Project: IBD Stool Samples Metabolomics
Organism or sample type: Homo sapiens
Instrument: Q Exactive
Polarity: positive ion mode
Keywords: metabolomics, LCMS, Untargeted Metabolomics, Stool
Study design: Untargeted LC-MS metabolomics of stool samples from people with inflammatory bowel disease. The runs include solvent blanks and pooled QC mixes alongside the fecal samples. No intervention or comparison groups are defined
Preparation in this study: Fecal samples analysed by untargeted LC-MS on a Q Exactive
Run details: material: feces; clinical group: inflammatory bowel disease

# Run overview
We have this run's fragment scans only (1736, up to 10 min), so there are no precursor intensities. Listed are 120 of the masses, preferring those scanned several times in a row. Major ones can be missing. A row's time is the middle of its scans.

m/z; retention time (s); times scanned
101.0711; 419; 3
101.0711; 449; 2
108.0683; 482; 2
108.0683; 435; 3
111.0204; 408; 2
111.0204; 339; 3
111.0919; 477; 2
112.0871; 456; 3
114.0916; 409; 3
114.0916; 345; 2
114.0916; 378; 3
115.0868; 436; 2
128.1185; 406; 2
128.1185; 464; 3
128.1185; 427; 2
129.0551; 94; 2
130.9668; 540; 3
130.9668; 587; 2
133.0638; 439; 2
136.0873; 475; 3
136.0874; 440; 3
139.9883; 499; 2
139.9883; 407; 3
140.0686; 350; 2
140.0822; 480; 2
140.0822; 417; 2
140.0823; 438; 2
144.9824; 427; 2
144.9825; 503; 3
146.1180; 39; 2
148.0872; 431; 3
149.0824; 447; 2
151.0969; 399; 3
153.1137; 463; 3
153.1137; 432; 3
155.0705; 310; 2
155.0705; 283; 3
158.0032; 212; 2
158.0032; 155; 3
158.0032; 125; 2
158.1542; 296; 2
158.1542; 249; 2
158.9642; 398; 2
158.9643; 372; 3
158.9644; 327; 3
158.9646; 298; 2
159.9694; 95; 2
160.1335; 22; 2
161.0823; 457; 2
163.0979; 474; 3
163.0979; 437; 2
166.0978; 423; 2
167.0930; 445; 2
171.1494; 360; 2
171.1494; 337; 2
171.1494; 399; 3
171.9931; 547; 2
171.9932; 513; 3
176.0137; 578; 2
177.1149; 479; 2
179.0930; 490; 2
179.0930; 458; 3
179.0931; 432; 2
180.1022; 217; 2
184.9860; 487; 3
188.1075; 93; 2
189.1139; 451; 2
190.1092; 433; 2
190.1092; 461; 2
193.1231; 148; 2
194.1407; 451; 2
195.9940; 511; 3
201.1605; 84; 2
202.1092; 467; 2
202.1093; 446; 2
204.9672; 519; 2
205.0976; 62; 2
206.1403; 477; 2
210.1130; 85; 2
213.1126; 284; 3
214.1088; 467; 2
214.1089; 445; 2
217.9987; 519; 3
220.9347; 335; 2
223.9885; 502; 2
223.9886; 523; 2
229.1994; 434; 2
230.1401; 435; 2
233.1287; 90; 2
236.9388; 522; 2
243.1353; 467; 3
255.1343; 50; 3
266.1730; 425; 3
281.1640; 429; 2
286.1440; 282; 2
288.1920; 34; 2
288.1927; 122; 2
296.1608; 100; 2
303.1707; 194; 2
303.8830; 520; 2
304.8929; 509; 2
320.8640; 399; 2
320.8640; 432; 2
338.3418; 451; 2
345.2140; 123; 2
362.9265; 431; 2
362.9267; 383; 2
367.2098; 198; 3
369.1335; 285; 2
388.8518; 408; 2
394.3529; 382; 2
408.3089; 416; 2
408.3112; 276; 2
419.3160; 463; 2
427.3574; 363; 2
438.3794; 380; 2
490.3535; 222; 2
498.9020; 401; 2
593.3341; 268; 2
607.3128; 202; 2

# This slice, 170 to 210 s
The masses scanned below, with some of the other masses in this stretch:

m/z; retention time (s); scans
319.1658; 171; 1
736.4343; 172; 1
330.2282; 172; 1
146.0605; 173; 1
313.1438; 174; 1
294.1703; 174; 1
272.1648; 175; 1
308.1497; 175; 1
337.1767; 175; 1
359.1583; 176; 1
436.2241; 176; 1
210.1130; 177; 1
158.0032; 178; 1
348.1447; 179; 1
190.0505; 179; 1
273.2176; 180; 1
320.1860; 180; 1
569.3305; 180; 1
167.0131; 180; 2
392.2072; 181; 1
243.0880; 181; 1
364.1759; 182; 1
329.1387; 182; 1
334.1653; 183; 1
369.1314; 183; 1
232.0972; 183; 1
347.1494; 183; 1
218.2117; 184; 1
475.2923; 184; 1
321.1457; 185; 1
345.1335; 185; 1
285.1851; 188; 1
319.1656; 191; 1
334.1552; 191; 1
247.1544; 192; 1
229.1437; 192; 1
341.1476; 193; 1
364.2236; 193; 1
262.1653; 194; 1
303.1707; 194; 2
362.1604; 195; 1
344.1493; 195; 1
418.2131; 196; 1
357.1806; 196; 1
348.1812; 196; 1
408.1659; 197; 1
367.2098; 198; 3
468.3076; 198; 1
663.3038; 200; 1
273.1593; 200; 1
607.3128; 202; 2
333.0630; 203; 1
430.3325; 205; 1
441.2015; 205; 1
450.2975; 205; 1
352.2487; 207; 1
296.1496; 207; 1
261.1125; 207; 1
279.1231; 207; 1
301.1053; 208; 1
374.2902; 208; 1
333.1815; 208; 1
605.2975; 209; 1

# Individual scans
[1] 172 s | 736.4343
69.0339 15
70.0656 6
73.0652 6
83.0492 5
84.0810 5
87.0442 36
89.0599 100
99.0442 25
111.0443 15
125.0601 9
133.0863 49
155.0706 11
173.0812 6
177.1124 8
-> Likely formula C32H62O17 ([M+NH4]+, ion C32H66NO17+).
Peak assignments: 177.1124 = C8H17O4+; 173.0812 = C8H13O4+; 155.0706 = C8H11O3+; 133.0863 = C6H13O3+; 125.0601 = C7H9O2+; 111.0443 = C6H7O2+; 99.0442 = C5H7O2+; 89.0599 = C4H9O2+; 87.0442 = C4H7O2+; 83.0492 = C5H7O+; 73.0652 = C4H9O+; 69.0339 = C4H5O+
Chance of each structure for C32H62O17 [M+NH4]+: OCCOCCOCCOCCOCCOCCOCCOC1COC2C(OCCOCCOCCOCCOCCOCCO)COC12 (in silico) (0.12); something else (0.88)

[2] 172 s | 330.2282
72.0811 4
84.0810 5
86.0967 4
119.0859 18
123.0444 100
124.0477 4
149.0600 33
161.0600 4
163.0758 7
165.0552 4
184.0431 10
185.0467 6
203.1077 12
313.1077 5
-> Tentative composition C17H32NO5+.
Peak assignments: 165.0552 = C9H9O3+; 163.0758 = C10H11O2+; 149.0600 = C9H9O2+; 123.0444 = C7H7O2+; 119.0859 = C9H11+; 84.0810 = C5H10N+

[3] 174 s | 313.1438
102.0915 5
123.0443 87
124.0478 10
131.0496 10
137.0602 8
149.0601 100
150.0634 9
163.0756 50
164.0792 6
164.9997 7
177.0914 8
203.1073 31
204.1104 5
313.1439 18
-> Ion formula C19H21O4+; adduct and structure open.
Peak assignments: 313.1439 = precursor; 203.1073 = C13H15O2+; 177.0914 = C11H13O2+; 163.0756 = C10H11O2+; 149.0601 = C9H9O2+; 137.0602 = C8H9O2+; 131.0496 = C9H7O+; 123.0443 = C7H7O2+

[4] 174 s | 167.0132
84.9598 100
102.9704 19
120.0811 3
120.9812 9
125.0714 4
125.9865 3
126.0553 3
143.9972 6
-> Likely inorganic or metal-containing ion.

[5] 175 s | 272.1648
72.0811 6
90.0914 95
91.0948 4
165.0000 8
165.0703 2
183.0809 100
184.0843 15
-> Likely formula C17H21NO2 ([M+H]+, ion C17H22NO2+). Class: Benzene and substituted derivatives.
Peak assignments: 183.0809 = C13H11O+; 90.0914 = C4H12NO+; 72.0811 = C4H10N+
Chance of each structure for C17H21NO2 [M+H]+: CN(C)CCOC(c1ccccc1)c1ccccc1O (in silico) (0.17); something else (0.83)

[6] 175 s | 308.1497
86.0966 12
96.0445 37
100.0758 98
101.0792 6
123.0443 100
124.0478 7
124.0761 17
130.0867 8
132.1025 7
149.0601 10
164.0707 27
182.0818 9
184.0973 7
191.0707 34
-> Ion formula C16H22NO5+; adduct and structure open.
Peak assignments: 191.0707 = C11H11O3+; 184.0973 = C9H14NO3+; 182.0818 = C9H12NO3+; 164.0707 = C9H10NO2+; 149.0601 = C9H9O2+; 132.1025 = C6H14NO2+; 130.0867 = C6H12NO2+; 124.0761 = C7H10NO+; 123.0443 = C7H7O2+; 100.0758 = C5H10NO+; 96.0445 = C5H6NO+; 86.0966 = C5H12N+

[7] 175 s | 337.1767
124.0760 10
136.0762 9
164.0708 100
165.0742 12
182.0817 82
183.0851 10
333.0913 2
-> Likely formula C17H24N2O5 ([M+H]+, ion C17H25N2O5+). This scan alone may not settle the call.
Peak assignments: 182.0817 = C9H12NO3+; 164.0708 = C9H10NO2+; 136.0762 = C8H10NO+; 124.0760 = C7H10NO+

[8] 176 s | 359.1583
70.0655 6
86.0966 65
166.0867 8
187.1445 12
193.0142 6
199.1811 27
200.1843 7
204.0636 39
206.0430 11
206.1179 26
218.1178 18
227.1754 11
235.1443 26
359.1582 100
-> Elutes with scan 7, and the two masses fit one molecule, C17H24N2O5, as [M+H]+ there and [M+Na]+ here. That would make the ion C17H24N2NaO5+.
Peak assignments: 359.1582 = precursor; 235.1443 = C13H19N2O2+; 218.1178 = C13H16NO2+; 206.1179 = C12H16NO2+; 206.0430 = C8H9NNaO4+; 204.0636 = C9H11NNaO3+; 193.0142 = C9H5O5+; 187.1445 = C9H19N2O2+; 166.0867 = C9H12NO2+; 86.0966 = C5H12N+; 70.0655 = C4H8N+

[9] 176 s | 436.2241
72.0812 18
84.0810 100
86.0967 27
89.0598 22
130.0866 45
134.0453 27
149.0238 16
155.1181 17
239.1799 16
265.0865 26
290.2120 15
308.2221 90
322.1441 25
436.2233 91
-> Tentative composition C25H30N3O4+. This scan alone may not settle the call.
Peak assignments: 436.2233 = precursor; 322.1441 = C20H20NO3+; 265.0865 = C17H13O3+; 239.1799 = C18H23+; 155.1181 = C8H15N2O+; 149.0238 = C8H5O3+; 134.0453 = C4H8NO4+; 130.0866 = C6H12NO2+; 86.0967 = C5H12N+; 84.0810 = C5H10N+; 72.0812 = C4H10N+
Chance of each structure for C25H29N3O4 [M+H]+: Cadabicine, O=C1C=Cc2ccc(O)c(c2)Oc2ccc(cc2)C=CC(=O)NCCCNCCCCN1 (0.23); O=C1C=Cc2ccc(cc2)Oc2cc(ccc2O)C=CC(=O)NCCCNCCCCN1 (in silico) (0.05); something else (0.72)

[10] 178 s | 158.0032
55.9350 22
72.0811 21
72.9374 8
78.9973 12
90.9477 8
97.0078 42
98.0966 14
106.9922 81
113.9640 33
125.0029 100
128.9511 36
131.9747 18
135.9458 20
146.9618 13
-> No annotation.

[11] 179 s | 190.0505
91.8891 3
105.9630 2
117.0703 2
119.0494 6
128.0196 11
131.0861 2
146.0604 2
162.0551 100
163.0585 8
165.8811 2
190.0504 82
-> Tentatively Kynurenic acid, O=C(O)c1cc(=O)c2ccccc2[nH]1 or a related isomer (C10H7NO3, [M+H]+). Class: Quinolines and derivatives.
Peak assignments: 190.0504 = precursor; 162.0551 = C9H8NO2+; 119.0494 = C8H7O+
Chance of each structure for C10H7NO3 [M+H]+: Kynurenic acid, O=C(O)c1cc(=O)c2ccccc2[nH]1 (0.27); 8-hydroxy-2-quinolinecarboxylic acid, O=C(O)c1ccc2cccc(O)c2n1 (0.05); something else (0.68)

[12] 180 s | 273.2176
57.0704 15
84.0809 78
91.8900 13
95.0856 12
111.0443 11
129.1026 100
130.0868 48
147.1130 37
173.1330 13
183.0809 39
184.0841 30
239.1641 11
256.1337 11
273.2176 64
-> Formula C14H28N2O3, ion [M+H]+. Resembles Lys-C8:0 (CCCCCCCC(=O)NC(CCCCN)C(=O)O) but not peak for peak; possibly an isomer.
Peak assignments: 273.2176 = precursor; 147.1130 = C6H15N2O2+; 130.0868 = C6H12NO2+; 129.1026 = C6H13N2O+; 84.0809 = C5H10N+; 57.0704 = C4H9+

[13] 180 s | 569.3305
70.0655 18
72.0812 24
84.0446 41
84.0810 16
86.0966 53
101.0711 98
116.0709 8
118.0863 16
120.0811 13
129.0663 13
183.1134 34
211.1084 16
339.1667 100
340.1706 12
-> Likely formula C26H44N6O8 ([M+H]+, ion C26H45N6O8+). Class: Polypeptides.
Peak assignments: 339.1667 = C15H23N4O5+; 211.1084 = C10H15N2O3+; 183.1134 = C9H15N2O2+; 129.0663 = C5H9N2O2+; 120.0811 = C8H10N+; 118.0863 = C5H12NO2+; 116.0709 = C5H10NO2+; 101.0711 = C4H9N2O+; 86.0966 = C5H12N+; 84.0810 = C5H10N+; 84.0446 = C4H6NO+; 72.0812 = C4H10N+; 70.0655 = C4H8N+
Chance of each structure for C26H44N6O8 [M+H]+: CCC(C)C(NC(=O)C(CCC(N)=O)NC(=O)C(NC(=O)C1CCC(=O)N1)C(C)C)C(=O)NC(C(=O)O)C(C)C (in silico) (0.06); CC(C)CC(NC(=O)C(CCC(N)=O)NC(=O)C(NC(=O)C1CCC(=O)N1)C(C)C)C(=O)NC(C(=O)O)C(C)C (in silico) (0.05); something else (0.89)

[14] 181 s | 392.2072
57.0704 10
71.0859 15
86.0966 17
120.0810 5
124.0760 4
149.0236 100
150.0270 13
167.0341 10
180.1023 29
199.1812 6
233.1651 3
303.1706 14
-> Tentative composition C21H30NO6+. This spectrum alone may not be enough to confirm it.
Peak assignments: 180.1023 = C10H14NO2+; 167.0341 = C8H7O4+; 149.0236 = C8H5O3+; 71.0859 = C5H11+; 57.0704 = C4H9+

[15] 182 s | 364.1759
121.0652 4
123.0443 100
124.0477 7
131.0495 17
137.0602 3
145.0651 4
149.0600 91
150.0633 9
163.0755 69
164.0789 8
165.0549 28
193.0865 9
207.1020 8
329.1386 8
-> Likely formula C19H22O6 ([M+NH4]+, ion C19H26NO6+). Class: Diarylheptanoids.
Peak assignments: 329.1386 = C19H21O5+; 207.1020 = C12H15O3+; 193.0865 = C11H13O3+; 165.0549 = C9H9O3+; 163.0755 = C10H11O2+; 149.0600 = C9H9O2+; 131.0495 = C9H7O+; 123.0443 = C7H7O2+
Chance of each structure for C19H22O6 [M+NH4]+: Hirsutanonol, O=C(CCc1ccc(O)c(O)c1)CC(O)CCc1ccc(O)c(O)c1 (0.42); 1,7-bis(3,4-dihydroxyphenyl)-6-hydroxyheptan-3-one, O=C(CCc1ccc(O)c(O)c1)CCC(O)Cc1ccc(O)c(O)c1 (0.28); something else (0.30)

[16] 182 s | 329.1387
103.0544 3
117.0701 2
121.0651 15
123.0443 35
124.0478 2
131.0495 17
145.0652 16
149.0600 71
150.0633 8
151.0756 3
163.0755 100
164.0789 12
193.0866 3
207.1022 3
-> Appears at about the same time as scan 15, and the two masses fit one molecule, C19H22O6, as [M+NH4]+ there and [M+H-H2O]+ here. The ion is then C19H21O5+.
Peak assignments: 163.0755 = C10H11O2+; 149.0600 = C9H9O2+; 145.0652 = C10H9O+; 131.0495 = C9H7O+; 123.0443 = C7H7O2+; 121.0651 = C8H9O+
Chance of each structure: 1,7-bis(3,4-dihydroxyphenyl)-6-hydroxyheptan-3-one, O=C(CCc1ccc(O)c(O)c1)CCC(O)Cc1ccc(O)c(O)c1 as [M+H-H2O]+ (0.29); Hirsutanonol, O=C(CCc1ccc(O)c(O)c1)CC(O)CCc1ccc(O)c(O)c1 as [M+H-H2O]+ (0.10); hirsutanone, O=C(C=CCCc1ccc(O)c(O)c1)CCc1ccc(O)c(O)c1 as [M+H]+ (0.05); something else (0.56)

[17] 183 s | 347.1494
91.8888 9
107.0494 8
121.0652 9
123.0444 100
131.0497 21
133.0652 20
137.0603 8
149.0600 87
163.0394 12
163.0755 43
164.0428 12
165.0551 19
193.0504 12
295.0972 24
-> Elutes with scan 15, and together they fit one molecule, C19H22O6, as [M+NH4]+ there and [M+H]+ here. That would make the ion C19H23O6+.
Peak assignments: 295.0972 = C18H15O4+; 193.0504 = C10H9O4+; 165.0551 = C9H9O3+; 163.0755 = C10H11O2+; 163.0394 = C9H7O3+; 149.0600 = C9H9O2+; 137.0603 = C8H9O2+; 133.0652 = C9H9O+; 131.0497 = C9H7O+; 123.0444 = C7H7O2+; 121.0652 = C8H9O+; 107.0494 = C7H7O+
Chance of each structure for C19H22O6 [M+H]+: Hirsutanonol, O=C(CCc1ccc(O)c(O)c1)CC(O)CCc1ccc(O)c(O)c1 (0.22); 1,7-bis(3,4-dihydroxyphenyl)-6-hydroxyheptan-3-one, O=C(CCc1ccc(O)c(O)c1)CCC(O)Cc1ccc(O)c(O)c1 (0.21); something else (0.57)

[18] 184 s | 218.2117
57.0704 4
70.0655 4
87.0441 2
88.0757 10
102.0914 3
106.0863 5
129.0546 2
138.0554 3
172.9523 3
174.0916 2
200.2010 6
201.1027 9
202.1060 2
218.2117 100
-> Ion formula C12H28NO2+; adduct and structure open.
Peak assignments: 218.2117 = precursor; 200.2010 = C12H26NO+; 87.0441 = C4H7O2+; 57.0704 = C4H9+

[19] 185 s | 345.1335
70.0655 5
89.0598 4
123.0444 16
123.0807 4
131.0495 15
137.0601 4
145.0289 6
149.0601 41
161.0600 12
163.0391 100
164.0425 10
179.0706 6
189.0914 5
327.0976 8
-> Likely formula C19H20O6 ([M+H]+, ion C19H21O6+). Class: Diarylheptanoids.
Peak assignments: 189.0914 = C12H13O2+; 179.0706 = C10H11O3+; 163.0391 = C9H7O3+; 161.0600 = C10H9O2+; 149.0601 = C9H9O2+; 145.0289 = C9H5O2+; 137.0601 = C8H9O2+; 131.0495 = C9H7O+; 123.0807 = C8H11O+; 123.0444 = C7H7O2+; 89.0598 = C4H9O2+
Chance of each structure for C19H20O6 [M+H]+: 1,7-bis(3,4-dihydroxyphenyl)-5-hydroxyhept-1-en-3-one, O=C(C=Cc1ccc(O)c(O)c1)CC(O)CCc1ccc(O)c(O)c1 (in silico) (0.18); something else (0.82)

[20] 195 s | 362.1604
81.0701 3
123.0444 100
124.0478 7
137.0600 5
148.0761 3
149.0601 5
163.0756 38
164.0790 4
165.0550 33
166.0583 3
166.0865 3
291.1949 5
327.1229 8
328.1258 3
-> Likely formula C19H20O6 ([M+NH4]+, ion C19H24NO6+).
Peak assignments: 327.1229 = C19H19O5+; 165.0550 = C9H9O3+; 163.0756 = C10H11O2+; 149.0601 = C9H9O2+; 137.0600 = C8H9O2+; 123.0444 = C7H7O2+
Chance of each structure for C19H20O6 [M+NH4]+: 1,7-bis(3,4-dihydroxyphenyl)heptane-3,5-dione, O=C(CCc1ccc(O)c(O)c1)CC(=O)CCc1ccc(O)c(O)c1 (0.20); 1,7-bis(3,4-dihydroxyphenyl)-6-hydroxyhept-4-en-3-one, O=C(C=CC(O)Cc1ccc(O)c(O)c1)CCc1ccc(O)c(O)c1 (0.09); something else (0.71)

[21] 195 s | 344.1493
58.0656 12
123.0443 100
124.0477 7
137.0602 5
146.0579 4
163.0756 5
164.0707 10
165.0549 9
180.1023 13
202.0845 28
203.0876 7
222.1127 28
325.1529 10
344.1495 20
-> Ion formula C19H22NO5+; adduct and structure open.
Peak assignments: 344.1495 = precursor; 222.1127 = C12H16NO3+; 180.1023 = C10H14NO2+; 165.0549 = C9H9O3+; 164.0707 = C9H10NO2+; 163.0756 = C10H11O2+; 137.0602 = C8H9O2+; 123.0443 = C7H7O2+; 58.0656 = C3H8N+

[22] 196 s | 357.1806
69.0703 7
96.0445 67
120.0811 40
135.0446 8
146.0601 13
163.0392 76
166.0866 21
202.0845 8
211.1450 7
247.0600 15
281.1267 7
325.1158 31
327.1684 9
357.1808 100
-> Formula candidates: C20H25N2O4+, score 0.15. Small ions: 166.0866 C9H12NO2+, 120.0811 C8H10N+, 96.0445 C5H6NO+, 69.0703 C5H9+.

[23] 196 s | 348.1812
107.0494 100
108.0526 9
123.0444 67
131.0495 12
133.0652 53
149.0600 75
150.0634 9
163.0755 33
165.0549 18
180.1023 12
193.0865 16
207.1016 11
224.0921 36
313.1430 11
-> Ion formula C19H26NO5+; adduct and structure open. Class: Diarylheptanoids.
Peak assignments: 224.0921 = C11H14NO4+; 207.1016 = C12H15O3+; 193.0865 = C11H13O3+; 180.1023 = C10H14NO2+; 165.0549 = C9H9O3+; 163.0755 = C10H11O2+; 149.0600 = C9H9O2+; 133.0652 = C9H9O+; 131.0495 = C9H7O+; 123.0444 = C7H7O2+; 107.0494 = C7H7O+

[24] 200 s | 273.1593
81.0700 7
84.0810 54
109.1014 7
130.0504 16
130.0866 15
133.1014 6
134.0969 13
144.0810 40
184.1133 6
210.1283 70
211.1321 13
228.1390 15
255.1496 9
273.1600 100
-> Likely formula C16H20N2O2 ([M+H]+, ion C16H21N2O2+). Class: Carboxylic acids and derivatives.
Peak assignments: 273.1600 = precursor; 255.1496 = C16H19N2O+; 228.1390 = C15H18NO+; 210.1283 = C15H16N+; 184.1133 = C13H14N+; 144.0810 = C10H10N+; 134.0969 = C9H12N+; 133.1014 = C10H13+; 130.0866 = C6H12NO2+; 109.1014 = C8H13+; 84.0810 = C5H10N+; 81.0700 = C6H9+

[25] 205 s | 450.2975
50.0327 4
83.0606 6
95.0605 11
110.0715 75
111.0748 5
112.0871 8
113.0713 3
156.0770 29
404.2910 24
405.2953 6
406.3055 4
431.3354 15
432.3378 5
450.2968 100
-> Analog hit: FA 18:2 amide of histidine | [M+H]+ | delta +31.9898 | +O2. Formula C24H39N3O5, [M+H]+. The scaffold is a hypothesis.
Peak assignments: 450.2968 = precursor; 404.2910 = C23H38N3O3+; 156.0770 = C6H10N3O2+; 112.0871 = C5H10N3+; 110.0715 = C5H8N3+; 95.0605 = C5H7N2+; 83.0606 = C4H7N2+

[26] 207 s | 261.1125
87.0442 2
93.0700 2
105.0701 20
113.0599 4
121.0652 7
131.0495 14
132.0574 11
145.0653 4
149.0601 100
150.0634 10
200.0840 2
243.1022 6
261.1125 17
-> Ion formula C15H17O4+; adduct and structure open. Class: Prenol lipids.
Peak assignments: 261.1125 = precursor; 243.1022 = C15H15O3+; 149.0601 = C9H9O2+; 132.0574 = C9H8O+•; 131.0495 = C9H7O+; 121.0652 = C8H9O+; 105.0701 = C8H9+

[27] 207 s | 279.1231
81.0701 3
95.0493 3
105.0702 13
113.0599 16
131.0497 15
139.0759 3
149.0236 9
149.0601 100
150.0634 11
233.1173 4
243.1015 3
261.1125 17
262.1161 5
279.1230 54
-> Ion formula C15H19O5+; adduct and structure open.
Peak assignments: 279.1230 = precursor; 261.1125 = C15H17O4+; 149.0601 = C9H9O2+; 149.0236 = C8H5O3+; 131.0497 = C9H7O+; 113.0599 = C6H9O2+; 105.0702 = C8H9+

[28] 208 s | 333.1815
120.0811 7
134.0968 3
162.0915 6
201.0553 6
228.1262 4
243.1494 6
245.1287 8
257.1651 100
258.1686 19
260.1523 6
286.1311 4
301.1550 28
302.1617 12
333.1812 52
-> Likely formula C18H24N2O4 ([M+H]+, ion C18H25N2O4+).
Peak assignments: 333.1812 = precursor; 301.1550 = C17H21N2O3+; 257.1651 = C16H21N2O+; 245.1287 = C14H17N2O2+; 243.1494 = C15H19N2O+; 201.0553 = C12H9O3+; 162.0915 = C10H12NO+; 120.0811 = C8H10N+

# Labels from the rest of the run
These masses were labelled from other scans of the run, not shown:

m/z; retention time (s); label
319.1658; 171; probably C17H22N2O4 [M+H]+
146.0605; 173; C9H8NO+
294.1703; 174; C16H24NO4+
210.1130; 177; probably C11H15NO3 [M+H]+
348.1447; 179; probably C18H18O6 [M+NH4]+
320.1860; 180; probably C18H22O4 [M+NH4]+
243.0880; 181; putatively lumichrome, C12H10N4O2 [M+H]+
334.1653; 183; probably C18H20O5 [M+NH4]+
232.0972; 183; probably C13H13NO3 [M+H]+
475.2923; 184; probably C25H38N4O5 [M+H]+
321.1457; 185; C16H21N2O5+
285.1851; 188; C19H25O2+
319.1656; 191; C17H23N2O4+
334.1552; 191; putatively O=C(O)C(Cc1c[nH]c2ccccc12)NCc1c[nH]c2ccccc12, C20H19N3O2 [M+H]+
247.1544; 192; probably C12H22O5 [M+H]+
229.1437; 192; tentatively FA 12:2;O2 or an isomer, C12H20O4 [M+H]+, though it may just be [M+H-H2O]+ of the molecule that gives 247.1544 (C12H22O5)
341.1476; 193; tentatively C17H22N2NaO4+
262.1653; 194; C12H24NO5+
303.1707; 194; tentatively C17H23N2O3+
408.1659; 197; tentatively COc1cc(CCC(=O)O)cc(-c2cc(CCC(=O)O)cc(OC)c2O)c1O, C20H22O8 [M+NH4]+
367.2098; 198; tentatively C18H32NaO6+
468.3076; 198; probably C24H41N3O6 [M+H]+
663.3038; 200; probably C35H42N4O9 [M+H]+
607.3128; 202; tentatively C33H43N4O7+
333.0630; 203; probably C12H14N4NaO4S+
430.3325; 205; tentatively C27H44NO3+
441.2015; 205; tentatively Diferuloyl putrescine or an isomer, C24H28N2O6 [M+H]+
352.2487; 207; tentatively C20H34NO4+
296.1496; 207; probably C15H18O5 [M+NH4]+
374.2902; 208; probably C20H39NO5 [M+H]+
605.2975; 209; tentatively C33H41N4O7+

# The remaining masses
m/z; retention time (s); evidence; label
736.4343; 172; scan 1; probably C32H62O17 [M+NH4]+
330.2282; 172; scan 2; tentatively C17H32NO5+
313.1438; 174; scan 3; C19H21O4+
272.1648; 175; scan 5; probably C17H21NO2 [M+H]+
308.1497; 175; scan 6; C16H22NO5+
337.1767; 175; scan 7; probably C17H24N2O5 [M+H]+
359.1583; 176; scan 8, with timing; probably [M+Na]+ of the molecule that gives 337.1767 (C17H24N2O5)
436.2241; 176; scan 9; tentatively C25H30N3O4+
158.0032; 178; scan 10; unknown
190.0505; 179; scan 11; tentatively Kynurenic acid or an isomer, C10H7NO3 [M+H]+
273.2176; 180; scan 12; tentatively Lys-C8:0 or an isomer, C14H28N2O3 [M+H]+
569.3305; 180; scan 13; probably C26H44N6O8 [M+H]+
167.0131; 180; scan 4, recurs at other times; probably an inorganic or metal-containing ion (perhaps background, or a peak's tail)
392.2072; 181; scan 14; tentatively C21H30NO6+
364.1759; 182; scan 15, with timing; probably [M+NH4]+ of the molecule that gives 347.1494 (C19H22O6)
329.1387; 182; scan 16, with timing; probably [M+H-H2O]+ of the molecule that gives 347.1494 (C19H22O6)
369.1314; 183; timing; probably [M+Na]+ of the molecule that gives 347.1494 (C19H22O6)
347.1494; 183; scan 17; probably C19H22O6 [M+H]+
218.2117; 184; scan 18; C12H28NO2+
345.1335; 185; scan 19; probably C19H20O6 [M+H]+
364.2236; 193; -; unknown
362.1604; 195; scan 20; probably C19H20O6 [M+NH4]+
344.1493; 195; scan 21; C19H22NO5+
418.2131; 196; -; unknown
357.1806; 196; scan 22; unknown
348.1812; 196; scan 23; C19H26NO5+
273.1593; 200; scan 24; probably C16H20N2O2 [M+H]+
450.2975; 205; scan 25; probably C24H39N3O5 [M+H]+
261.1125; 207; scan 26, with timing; probably [M+H-H2O]+ of the molecule that gives 296.1496 (C15H18O5)
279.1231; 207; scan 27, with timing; probably [M+H]+ of the molecule that gives 296.1496 (C15H18O5)
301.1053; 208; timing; probably [M+Na]+ of the molecule that gives 296.1496 (C15H18O5)
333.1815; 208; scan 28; probably C18H24N2O4 [M+H]+

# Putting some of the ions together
- At 175 s, 2 masses probably come from one molecule, C17H24N2O5: 337.1767 [M+H]+ and 359.1583 [M+Na]+.
- At 183 s, 4 masses probably come from one molecule, C19H22O6: 347.1494 [M+H]+, 369.1314 [M+Na]+, 364.1759 [M+NH4]+ and 329.1387 [M+H-H2O]+.
- At 207 s, 4 masses probably come from one molecule, C15H18O5: 296.1496 [M+NH4]+, 279.1231 [M+H]+, 301.1053 [M+Na]+ and 261.1125 [M+H-H2O]+.